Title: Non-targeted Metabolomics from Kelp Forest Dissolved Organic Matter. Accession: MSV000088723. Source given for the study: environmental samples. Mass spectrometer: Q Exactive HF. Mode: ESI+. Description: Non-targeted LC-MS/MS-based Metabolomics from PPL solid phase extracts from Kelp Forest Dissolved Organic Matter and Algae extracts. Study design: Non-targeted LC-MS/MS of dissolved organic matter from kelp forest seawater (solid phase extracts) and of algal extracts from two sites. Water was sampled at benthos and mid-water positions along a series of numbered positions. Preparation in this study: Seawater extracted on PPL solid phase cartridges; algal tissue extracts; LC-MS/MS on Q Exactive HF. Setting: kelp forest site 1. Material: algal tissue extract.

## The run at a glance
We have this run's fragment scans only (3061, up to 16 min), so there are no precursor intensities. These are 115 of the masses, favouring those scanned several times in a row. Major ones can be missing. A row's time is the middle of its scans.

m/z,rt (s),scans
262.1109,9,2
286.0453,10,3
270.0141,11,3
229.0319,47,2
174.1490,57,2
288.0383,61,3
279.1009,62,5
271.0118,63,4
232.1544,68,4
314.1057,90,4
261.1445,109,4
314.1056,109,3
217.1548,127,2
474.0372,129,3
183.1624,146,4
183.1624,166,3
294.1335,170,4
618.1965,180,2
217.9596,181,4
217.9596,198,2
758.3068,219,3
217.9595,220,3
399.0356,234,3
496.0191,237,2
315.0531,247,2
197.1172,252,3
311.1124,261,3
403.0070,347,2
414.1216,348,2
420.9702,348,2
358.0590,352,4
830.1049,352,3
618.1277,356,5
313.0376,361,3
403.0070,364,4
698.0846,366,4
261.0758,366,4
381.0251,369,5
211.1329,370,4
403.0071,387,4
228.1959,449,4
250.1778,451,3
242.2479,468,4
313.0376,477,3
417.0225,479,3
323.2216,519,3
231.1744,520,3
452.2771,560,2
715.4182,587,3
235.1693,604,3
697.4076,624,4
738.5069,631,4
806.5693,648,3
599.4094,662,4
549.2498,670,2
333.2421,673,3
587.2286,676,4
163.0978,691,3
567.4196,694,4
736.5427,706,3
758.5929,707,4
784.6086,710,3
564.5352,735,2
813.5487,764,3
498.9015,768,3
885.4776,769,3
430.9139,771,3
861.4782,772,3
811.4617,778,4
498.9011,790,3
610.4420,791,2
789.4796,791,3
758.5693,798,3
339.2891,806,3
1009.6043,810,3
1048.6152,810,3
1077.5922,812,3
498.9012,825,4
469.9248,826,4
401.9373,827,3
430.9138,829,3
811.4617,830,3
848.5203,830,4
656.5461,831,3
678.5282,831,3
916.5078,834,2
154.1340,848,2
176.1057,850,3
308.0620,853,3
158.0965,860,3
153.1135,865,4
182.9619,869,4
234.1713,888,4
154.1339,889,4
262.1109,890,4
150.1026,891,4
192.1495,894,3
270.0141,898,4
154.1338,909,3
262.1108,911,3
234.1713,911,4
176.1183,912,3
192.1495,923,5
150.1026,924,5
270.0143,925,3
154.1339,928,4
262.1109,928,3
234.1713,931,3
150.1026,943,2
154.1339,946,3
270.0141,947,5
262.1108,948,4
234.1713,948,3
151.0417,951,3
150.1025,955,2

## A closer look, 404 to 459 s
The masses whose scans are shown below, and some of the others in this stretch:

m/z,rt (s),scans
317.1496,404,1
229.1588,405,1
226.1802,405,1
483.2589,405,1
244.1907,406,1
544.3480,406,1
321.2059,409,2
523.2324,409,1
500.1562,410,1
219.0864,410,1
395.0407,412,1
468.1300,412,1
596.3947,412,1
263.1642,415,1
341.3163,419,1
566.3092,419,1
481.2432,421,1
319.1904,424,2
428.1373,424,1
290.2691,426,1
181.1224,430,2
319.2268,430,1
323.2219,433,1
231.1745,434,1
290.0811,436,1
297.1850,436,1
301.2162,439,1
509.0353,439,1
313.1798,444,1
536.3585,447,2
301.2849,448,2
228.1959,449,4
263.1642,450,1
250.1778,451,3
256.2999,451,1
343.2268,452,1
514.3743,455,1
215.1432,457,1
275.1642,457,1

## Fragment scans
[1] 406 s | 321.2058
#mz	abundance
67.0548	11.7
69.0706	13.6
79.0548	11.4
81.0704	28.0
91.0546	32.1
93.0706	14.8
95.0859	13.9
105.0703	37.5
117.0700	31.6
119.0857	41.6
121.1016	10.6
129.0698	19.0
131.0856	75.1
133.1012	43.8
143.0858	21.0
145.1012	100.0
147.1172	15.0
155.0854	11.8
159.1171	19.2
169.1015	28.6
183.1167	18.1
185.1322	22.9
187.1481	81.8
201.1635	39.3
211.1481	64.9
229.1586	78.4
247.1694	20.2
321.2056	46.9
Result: The ion is C19H29O4+.
Fragment ions:
321.2056 = C19H29O4+ precursor
247.1694 = C16H23O2+
229.1586 = C16H21O+
211.1481 = C16H19+
201.1635 = C15H21+
187.1481 = C14H19+
185.1322 = C14H17+
169.1015 = C13H13+
159.1171 = C12H15+
155.0854 = C12H11+
147.1172 = C11H15+
145.1012 = C11H13+
143.0858 = C11H11+
133.1012 = C10H13+
131.0856 = C10H11+
129.0698 = C10H9+
121.1016 = C9H13+
119.0857 = C9H11+
117.0700 = C9H9+
105.0703 = C8H9+
95.0859 = C7H11+
93.0706 = C7H9+
91.0546 = C7H7+
81.0704 = C6H9+
79.0548 = C6H7+
69.0706 = C5H9+
67.0548 = C5H7+

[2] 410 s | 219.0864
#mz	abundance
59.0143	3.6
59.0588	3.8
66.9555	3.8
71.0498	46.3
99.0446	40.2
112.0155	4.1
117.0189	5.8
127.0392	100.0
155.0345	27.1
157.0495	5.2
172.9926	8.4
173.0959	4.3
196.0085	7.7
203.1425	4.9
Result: Ion C9H15O6+, likely [M+H]+ of C9H14O6; structure open.
Fragment ions:
157.0495 = C7H9O4+
155.0345 = C7H7O4+
127.0392 = C6H7O3+
117.0189 = C4H5O4+
99.0446 = C5H7O2+
71.0498 = C4H7O+

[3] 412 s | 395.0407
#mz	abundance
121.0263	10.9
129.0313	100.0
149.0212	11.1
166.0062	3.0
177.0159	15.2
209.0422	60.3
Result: Ranked ion formulas (unconfirmed): C15H16NaO9S+, score 0.27; C17H11F3N2O4P+, score 0.23.

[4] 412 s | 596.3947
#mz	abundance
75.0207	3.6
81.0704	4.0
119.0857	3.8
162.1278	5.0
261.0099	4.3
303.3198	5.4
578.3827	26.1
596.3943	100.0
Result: The ion is C36H54NO6+. A better scan would help confirm this.

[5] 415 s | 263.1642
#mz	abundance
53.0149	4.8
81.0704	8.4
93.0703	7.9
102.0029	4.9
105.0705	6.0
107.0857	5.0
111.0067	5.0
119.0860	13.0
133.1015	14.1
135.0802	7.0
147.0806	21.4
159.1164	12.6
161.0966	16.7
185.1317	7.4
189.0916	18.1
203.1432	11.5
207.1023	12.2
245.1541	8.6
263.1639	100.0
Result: The ion is C16H23O3+.
Fragment ions:
263.1639 = C16H23O3+ precursor
245.1541 = C16H21O2+
207.1023 = C12H15O3+
203.1432 = C14H19O+
189.0916 = C12H13O2+
161.0966 = C11H13O+
159.1164 = C12H15+
147.0806 = C10H11O+
135.0802 = C9H11O+
133.1015 = C10H13+
119.0860 = C9H11+
107.0857 = C8H11+
105.0705 = C8H9+
93.0703 = C7H9+
81.0704 = C6H9+

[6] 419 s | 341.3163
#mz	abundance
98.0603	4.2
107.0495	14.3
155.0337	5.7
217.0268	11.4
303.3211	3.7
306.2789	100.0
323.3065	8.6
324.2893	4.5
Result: The ion is C20H41N2O2+.

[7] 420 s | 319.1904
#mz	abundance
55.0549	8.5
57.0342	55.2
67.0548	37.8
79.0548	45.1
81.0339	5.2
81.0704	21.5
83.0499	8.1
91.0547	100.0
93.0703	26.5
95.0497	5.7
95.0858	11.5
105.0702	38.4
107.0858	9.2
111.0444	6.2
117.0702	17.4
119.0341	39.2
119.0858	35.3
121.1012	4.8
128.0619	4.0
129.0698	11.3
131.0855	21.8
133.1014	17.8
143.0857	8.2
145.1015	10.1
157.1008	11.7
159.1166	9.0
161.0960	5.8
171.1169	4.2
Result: The ion is C19H27O4+.
Fragment ions:
171.1169 = C13H15+
161.0960 = C11H13O+
159.1166 = C12H15+
157.1008 = C12H13+
145.1015 = C11H13+
143.0857 = C11H11+
133.1014 = C10H13+
131.0855 = C10H11+
129.0698 = C10H9+
121.1012 = C9H13+
119.0858 = C9H11+
119.0341 = C4H7O4+
117.0702 = C9H9+
111.0444 = C6H7O2+
107.0858 = C8H11+
105.0702 = C8H9+
95.0858 = C7H11+
95.0497 = C6H7O+
93.0703 = C7H9+
91.0547 = C7H7+
83.0499 = C5H7O+
81.0704 = C6H9+
81.0339 = C5H5O+
79.0548 = C6H7+
67.0548 = C5H7+
57.0342 = C3H5O+
55.0549 = C4H7+

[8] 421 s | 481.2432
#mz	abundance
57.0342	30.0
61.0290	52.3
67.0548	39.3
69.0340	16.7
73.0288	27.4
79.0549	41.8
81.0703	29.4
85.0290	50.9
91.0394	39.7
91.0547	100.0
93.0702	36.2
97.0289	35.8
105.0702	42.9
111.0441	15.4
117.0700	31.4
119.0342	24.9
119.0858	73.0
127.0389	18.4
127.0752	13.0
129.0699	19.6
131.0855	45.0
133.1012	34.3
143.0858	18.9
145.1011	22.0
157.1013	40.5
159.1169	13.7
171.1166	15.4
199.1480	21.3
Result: Ranked ion formulas (unconfirmed): C25H37O9+, score 0.87. Top candidate: [M+H]+ of C25H36O9. Assuming C25H37O9+: fragments: 199.1480 C15H19+, 171.1166 C13H15+, 159.1169 C12H15+, 157.1013 C12H13+, 145.1011 C11H13+, 143.0858 C11H11+, 133.1012 C10H13+, 131.0855 C10H11+, 129.0699 C10H9+, 127.0752 C7H11O2+, 127.0389 C6H7O3+, 119.0858 C9H11+, 119.0342 C4H7O4+, 117.0700 C9H9+, 111.0441 C6H7O2+, 105.0702 C8H9+, 97.0289 C5H5O2+, 93.0702 C7H9+, 91.0547 C7H7+, 91.0394 C3H7O3+, 85.0290 C4H5O2+, 81.0703 C6H9+, 79.0549 C6H7+, 73.0288 C3H5O2+, 69.0340 C4H5O+, 67.0548 C5H7+, 61.0290 C2H5O2+, 57.0342 C3H5O+.

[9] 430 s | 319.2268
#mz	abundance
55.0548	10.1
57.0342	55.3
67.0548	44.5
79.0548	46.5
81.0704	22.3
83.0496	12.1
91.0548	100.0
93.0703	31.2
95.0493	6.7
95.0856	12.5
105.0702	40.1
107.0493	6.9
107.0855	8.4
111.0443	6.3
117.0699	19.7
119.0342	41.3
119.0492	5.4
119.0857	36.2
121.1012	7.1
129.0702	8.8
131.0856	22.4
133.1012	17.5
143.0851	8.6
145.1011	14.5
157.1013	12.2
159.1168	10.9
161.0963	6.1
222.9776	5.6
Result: The ion is C20H31O3+.
Fragment ions:
161.0963 = C11H13O+
159.1168 = C12H15+
157.1013 = C12H13+
145.1011 = C11H13+
143.0851 = C11H11+
133.1012 = C10H13+
131.0856 = C10H11+
129.0702 = C10H9+
121.1012 = C9H13+
119.0857 = C9H11+
119.0492 = C8H7O+
117.0699 = C9H9+
111.0443 = C6H7O2+
107.0855 = C8H11+
107.0493 = C7H7O+
105.0702 = C8H9+
95.0856 = C7H11+
95.0493 = C6H7O+
93.0703 = C7H9+
91.0548 = C7H7+
83.0496 = C5H7O+
81.0704 = C6H9+
79.0548 = C6H7+
67.0548 = C5H7+
57.0342 = C3H5O+
55.0548 = C4H7+

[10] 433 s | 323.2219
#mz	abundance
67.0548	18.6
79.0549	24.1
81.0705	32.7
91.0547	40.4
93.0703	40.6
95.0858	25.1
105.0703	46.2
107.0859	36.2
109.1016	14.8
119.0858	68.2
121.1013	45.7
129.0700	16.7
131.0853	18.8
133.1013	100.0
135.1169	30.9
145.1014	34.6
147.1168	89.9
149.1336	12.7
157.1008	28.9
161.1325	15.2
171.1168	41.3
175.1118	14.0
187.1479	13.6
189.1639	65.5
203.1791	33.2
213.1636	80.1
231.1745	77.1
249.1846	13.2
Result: The ion is C19H31O4+.
Fragment ions:
231.1745 = C16H23O+
213.1636 = C16H21+
203.1791 = C15H23+
189.1639 = C14H21+
187.1479 = C14H19+
175.1118 = C12H15O+
171.1168 = C13H15+
161.1325 = C12H17+
157.1008 = C12H13+
149.1336 = C11H17+
147.1168 = C11H15+
145.1014 = C11H13+
135.1169 = C10H15+
133.1013 = C10H13+
131.0853 = C10H11+
129.0700 = C10H9+
121.1013 = C9H13+
119.0858 = C9H11+
109.1016 = C8H13+
107.0859 = C8H11+
105.0703 = C8H9+
95.0858 = C7H11+
93.0703 = C7H9+
91.0547 = C7H7+
81.0705 = C6H9+
79.0549 = C6H7+
67.0548 = C5H7+

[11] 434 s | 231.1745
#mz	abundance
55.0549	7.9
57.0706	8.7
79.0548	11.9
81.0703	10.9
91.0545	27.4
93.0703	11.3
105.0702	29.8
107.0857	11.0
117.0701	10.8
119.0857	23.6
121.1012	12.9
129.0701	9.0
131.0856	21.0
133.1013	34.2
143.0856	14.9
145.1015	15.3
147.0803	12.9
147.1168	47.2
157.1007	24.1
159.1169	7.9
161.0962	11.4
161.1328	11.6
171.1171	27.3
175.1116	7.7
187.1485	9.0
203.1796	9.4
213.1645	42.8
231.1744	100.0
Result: The ion is C16H23O+.
Fragment ions:
231.1744 = C16H23O+ precursor
213.1645 = C16H21+
203.1796 = C15H23+
187.1485 = C14H19+
175.1116 = C12H15O+
171.1171 = C13H15+
161.1328 = C12H17+
161.0962 = C11H13O+
159.1169 = C12H15+
157.1007 = C12H13+
147.1168 = C11H15+
147.0803 = C10H11O+
145.1015 = C11H13+
143.0856 = C11H11+
133.1013 = C10H13+
131.0856 = C10H11+
129.0701 = C10H9+
121.1012 = C9H13+
119.0857 = C9H11+
117.0701 = C9H9+
107.0857 = C8H11+
105.0702 = C8H9+
93.0703 = C7H9+
91.0545 = C7H7+
81.0703 = C6H9+
79.0548 = C6H7+
57.0706 = C4H9+
55.0549 = C4H7+

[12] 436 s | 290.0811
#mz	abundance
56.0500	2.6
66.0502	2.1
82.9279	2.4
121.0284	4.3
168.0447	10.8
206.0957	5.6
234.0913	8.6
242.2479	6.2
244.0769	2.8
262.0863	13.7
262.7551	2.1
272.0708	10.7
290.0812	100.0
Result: Ion C18H12NO3+, likely [M+H]+ of C18H11NO3; structure open.
Fragment ions:
290.0812 = C18H12NO3+ precursor
272.0708 = C18H10NO2+
262.0863 = C17H12NO2+
244.0769 = C17H10NO+
234.0913 = C16H12NO+
168.0447 = C11H6NO+
121.0284 = C7H5O2+

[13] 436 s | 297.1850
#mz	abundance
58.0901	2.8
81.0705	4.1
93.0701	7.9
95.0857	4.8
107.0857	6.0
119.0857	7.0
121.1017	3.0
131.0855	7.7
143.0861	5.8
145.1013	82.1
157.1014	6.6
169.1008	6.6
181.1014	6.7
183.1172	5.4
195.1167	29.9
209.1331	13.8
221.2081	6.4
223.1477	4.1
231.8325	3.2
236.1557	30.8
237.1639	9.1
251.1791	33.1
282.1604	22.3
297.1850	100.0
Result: The ion is C20H25O2+. Likely class: Prenol lipids.
Fragment ions:
297.1850 = C20H25O2+ precursor
237.1639 = C18H21+
236.1557 = C18H20+•
209.1331 = C16H17+
195.1167 = C15H15+
183.1172 = C14H15+
181.1014 = C14H13+
169.1008 = C13H13+
157.1014 = C12H13+
145.1013 = C11H13+
143.0861 = C11H11+
131.0855 = C10H11+
119.0857 = C9H11+
107.0857 = C8H11+
95.0857 = C7H11+
93.0701 = C7H9+
81.0705 = C6H9+

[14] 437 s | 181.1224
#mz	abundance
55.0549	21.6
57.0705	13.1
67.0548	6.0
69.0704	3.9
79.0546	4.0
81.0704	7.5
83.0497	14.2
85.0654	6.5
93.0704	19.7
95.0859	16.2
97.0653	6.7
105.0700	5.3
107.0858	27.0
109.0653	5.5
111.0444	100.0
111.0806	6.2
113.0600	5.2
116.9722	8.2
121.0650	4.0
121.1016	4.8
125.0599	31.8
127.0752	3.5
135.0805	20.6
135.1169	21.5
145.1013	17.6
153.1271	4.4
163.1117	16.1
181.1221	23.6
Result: Ion C11H17O2+, likely [M+H]+ of C11H16O2; structure open.
Fragment ions:
181.1221 = C11H17O2+ precursor
163.1117 = C11H15O+
153.1271 = C10H17O+
145.1013 = C11H13+
135.1169 = C10H15+
135.0805 = C9H11O+
125.0599 = C7H9O2+
121.1016 = C9H13+
113.0600 = C6H9O2+
111.0806 = C7H11O+
111.0444 = C6H7O2+
109.0653 = C7H9O+
107.0858 = C8H11+
105.0700 = C8H9+
97.0653 = C6H9O+
95.0859 = C7H11+
93.0704 = C7H9+
85.0654 = C5H9O+
83.0497 = C5H7O+
81.0704 = C6H9+
67.0548 = C5H7+
57.0705 = C4H9+
55.0549 = C4H7+

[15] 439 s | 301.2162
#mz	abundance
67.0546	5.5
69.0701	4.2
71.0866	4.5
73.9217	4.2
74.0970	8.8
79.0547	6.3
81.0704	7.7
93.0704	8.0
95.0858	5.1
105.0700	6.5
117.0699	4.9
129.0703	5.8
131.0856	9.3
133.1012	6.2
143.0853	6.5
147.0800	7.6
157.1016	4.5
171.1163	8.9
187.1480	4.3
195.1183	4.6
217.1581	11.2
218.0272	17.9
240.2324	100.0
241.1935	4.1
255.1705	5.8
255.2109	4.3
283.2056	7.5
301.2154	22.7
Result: Best ion formula, uncertain: C20H29O2+. Some main peaks are unassigned, so the spectrum may be mixed.

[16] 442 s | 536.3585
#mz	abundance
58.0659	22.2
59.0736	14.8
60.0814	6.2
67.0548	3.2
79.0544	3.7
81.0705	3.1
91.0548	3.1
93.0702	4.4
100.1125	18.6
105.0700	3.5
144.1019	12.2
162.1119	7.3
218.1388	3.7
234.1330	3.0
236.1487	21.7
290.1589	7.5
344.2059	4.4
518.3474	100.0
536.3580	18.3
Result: Ion C30H50NO7+, likely [M+H]+ of C30H49NO7; structure open.

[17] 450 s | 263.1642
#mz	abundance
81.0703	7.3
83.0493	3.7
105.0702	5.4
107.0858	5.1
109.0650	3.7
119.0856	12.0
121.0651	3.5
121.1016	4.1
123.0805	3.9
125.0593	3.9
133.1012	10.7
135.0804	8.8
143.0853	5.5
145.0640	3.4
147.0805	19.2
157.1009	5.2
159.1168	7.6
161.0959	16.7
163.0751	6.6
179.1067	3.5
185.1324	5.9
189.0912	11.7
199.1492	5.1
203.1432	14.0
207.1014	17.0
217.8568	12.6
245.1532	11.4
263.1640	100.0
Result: The ion is C16H23O3+.
Fragment ions:
263.1640 = C16H23O3+ precursor
207.1014 = C12H15O3+
203.1432 = C14H19O+
199.1492 = C15H19+
189.0912 = C12H13O2+
185.1324 = C14H17+
179.1067 = C11H15O2+
163.0751 = C10H11O2+
161.0959 = C11H13O+
159.1168 = C12H15+
157.1009 = C12H13+
147.0805 = C10H11O+
143.0853 = C11H11+
135.0804 = C9H11O+
133.1012 = C10H13+
125.0593 = C7H9O2+
123.0805 = C8H11O+
121.1016 = C9H13+
121.0651 = C8H9O+
119.0856 = C9H11+
109.0650 = C7H9O+
107.0858 = C8H11+
105.0702 = C8H9+
83.0493 = C5H7O+
81.0703 = C6H9+

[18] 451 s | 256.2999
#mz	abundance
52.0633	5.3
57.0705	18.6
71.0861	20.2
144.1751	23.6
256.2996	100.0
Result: The ion is C17H38N+. Likely class: Organonitrogen compounds.
Fragment ions:
256.2996 = C17H38N+ precursor
144.1751 = C9H22N+
71.0861 = C5H11+
57.0705 = C4H9+

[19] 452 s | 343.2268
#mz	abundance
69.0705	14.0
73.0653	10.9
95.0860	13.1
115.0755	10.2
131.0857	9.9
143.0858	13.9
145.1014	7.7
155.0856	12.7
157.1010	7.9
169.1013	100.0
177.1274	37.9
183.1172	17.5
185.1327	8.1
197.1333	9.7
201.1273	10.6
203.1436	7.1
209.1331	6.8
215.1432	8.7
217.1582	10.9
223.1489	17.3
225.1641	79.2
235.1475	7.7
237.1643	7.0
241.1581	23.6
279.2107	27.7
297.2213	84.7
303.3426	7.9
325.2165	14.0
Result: The ion is C22H31O3+.
Fragment ions:
325.2165 = C22H29O2+
297.2213 = C21H29O+
279.2107 = C21H27+
237.1643 = C18H21+
225.1641 = C17H21+
223.1489 = C17H19+
215.1432 = C15H19O+
209.1331 = C16H17+
203.1436 = C14H19O+
201.1273 = C14H17O+
197.1333 = C15H17+
185.1327 = C14H17+
183.1172 = C14H15+
177.1274 = C12H17O+
169.1013 = C13H13+
157.1010 = C12H13+
155.0856 = C12H11+
145.1014 = C11H13+
143.0858 = C11H11+
131.0857 = C10H11+
115.0755 = C6H11O2+
95.0860 = C7H11+
73.0653 = C4H9O+
69.0705 = C5H9+

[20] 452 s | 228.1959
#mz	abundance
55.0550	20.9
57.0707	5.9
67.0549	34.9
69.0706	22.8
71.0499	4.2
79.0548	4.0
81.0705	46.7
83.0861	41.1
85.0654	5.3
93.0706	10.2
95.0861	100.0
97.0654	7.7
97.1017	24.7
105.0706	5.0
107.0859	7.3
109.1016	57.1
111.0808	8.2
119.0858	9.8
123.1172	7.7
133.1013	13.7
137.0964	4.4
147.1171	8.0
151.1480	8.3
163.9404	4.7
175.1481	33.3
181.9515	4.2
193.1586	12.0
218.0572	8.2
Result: The ion is C13H26NO2+. Likely class: Fatty Acyls.
Fragment ions:
193.1586 = C13H21O+
175.1481 = C13H19+
151.1480 = C11H19+
147.1171 = C11H15+
133.1013 = C10H13+
123.1172 = C9H15+
119.0858 = C9H11+
111.0808 = C7H11O+
109.1016 = C8H13+
107.0859 = C8H11+
105.0706 = C8H9+
97.1017 = C7H13+
97.0654 = C6H9O+
95.0861 = C7H11+
93.0706 = C7H9+
85.0654 = C5H9O+
83.0861 = C6H11+
81.0705 = C6H9+
71.0499 = C4H7O+
69.0706 = C5H9+
67.0549 = C5H7+
57.0707 = C4H9+
55.0550 = C4H7+

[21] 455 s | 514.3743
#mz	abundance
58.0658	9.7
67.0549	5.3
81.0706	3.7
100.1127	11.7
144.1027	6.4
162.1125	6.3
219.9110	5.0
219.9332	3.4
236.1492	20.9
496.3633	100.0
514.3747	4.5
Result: Ion C28H52NO7+, likely [M+H]+ of C28H51NO7; structure open.
Fragment ions:
514.3747 = C28H52NO7+ precursor
496.3633 = C28H50NO6+
236.1492 = C10H22NO5+
162.1125 = C7H16NO3+
144.1027 = C7H14NO2+
100.1127 = C6H14N+
67.0549 = C5H7+
58.0658 = C3H8N+

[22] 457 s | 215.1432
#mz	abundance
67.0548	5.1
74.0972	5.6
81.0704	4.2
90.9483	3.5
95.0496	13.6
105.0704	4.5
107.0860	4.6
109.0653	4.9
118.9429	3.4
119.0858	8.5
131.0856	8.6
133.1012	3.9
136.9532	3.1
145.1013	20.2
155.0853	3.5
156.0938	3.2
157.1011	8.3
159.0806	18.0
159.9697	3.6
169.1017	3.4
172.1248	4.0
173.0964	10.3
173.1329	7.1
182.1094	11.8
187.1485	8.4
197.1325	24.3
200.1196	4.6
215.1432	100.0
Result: The ion is C15H19O+.
Fragment ions:
215.1432 = C15H19O+ precursor
200.1196 = C14H16O+•
197.1325 = C15H17+
187.1485 = C14H19+
182.1094 = C14H14+•
173.1329 = C13H17+
173.0964 = C12H13O+
172.1248 = C13H16+•
169.1017 = C13H13+
159.0806 = C11H11O+
157.1011 = C12H13+
156.0938 = C12H12+•
155.0853 = C12H11+
145.1013 = C11H13+
133.1012 = C10H13+
131.0856 = C10H11+
119.0858 = C9H11+
109.0653 = C7H9O+
107.0860 = C8H11+
105.0704 = C8H9+
95.0496 = C6H7O+
81.0704 = C6H9+
67.0548 = C5H7+

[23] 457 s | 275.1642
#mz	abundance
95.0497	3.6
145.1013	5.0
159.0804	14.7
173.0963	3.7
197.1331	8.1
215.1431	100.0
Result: The ion is C17H23O3+.
Fragment ions:
215.1431 = C15H19O+
197.1331 = C15H17+
159.0804 = C11H11O+
145.1013 = C11H13+

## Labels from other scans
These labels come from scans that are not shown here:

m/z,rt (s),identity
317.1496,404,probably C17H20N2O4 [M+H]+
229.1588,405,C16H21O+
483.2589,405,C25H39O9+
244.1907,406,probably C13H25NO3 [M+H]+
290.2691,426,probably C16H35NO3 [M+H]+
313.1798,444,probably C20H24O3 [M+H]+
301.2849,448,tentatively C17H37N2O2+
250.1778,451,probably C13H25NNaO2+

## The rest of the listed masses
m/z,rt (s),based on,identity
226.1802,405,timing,probably [M+H-H2O]+ of the molecule that gives 244.1907 (C13H25NO3)
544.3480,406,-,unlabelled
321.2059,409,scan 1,C19H29O4+
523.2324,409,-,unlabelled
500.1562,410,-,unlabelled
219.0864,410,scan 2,probably C9H14O6 [M+H]+
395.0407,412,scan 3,unlabelled
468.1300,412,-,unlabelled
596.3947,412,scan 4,probably C36H54NO6+
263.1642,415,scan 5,C16H23O3+
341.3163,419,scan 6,probably C20H41N2O2+
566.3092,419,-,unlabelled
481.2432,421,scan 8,unlabelled
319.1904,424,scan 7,C19H27O4+
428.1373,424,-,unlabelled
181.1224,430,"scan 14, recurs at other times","probably C11H16O2 [M+H]+ (perhaps background, or a peak's tail)"
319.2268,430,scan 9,C20H31O3+
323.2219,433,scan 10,C19H31O4+
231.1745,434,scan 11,C16H23O+
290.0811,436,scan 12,probably C18H11NO3 [M+H]+
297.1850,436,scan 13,C20H25O2+
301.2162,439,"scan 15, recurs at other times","tentatively C20H29O2+ (the spectrum may be mixed) (perhaps background, or a peak's tail)"
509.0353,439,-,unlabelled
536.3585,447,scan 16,probably C30H49NO7 [M+H]+
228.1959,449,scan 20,C13H26NO2+
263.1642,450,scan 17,C16H23O3+
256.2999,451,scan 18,C17H38N+
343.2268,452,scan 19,C22H31O3+
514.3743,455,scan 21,probably C28H51NO7 [M+H]+
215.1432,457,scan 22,C15H19O+
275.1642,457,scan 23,C17H23O3+

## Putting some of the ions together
- At 406 s, 2 masses probably come from one molecule, C13H25NO3: 244.1907 [M+H]+ and 226.1802 [M+H-H2O]+.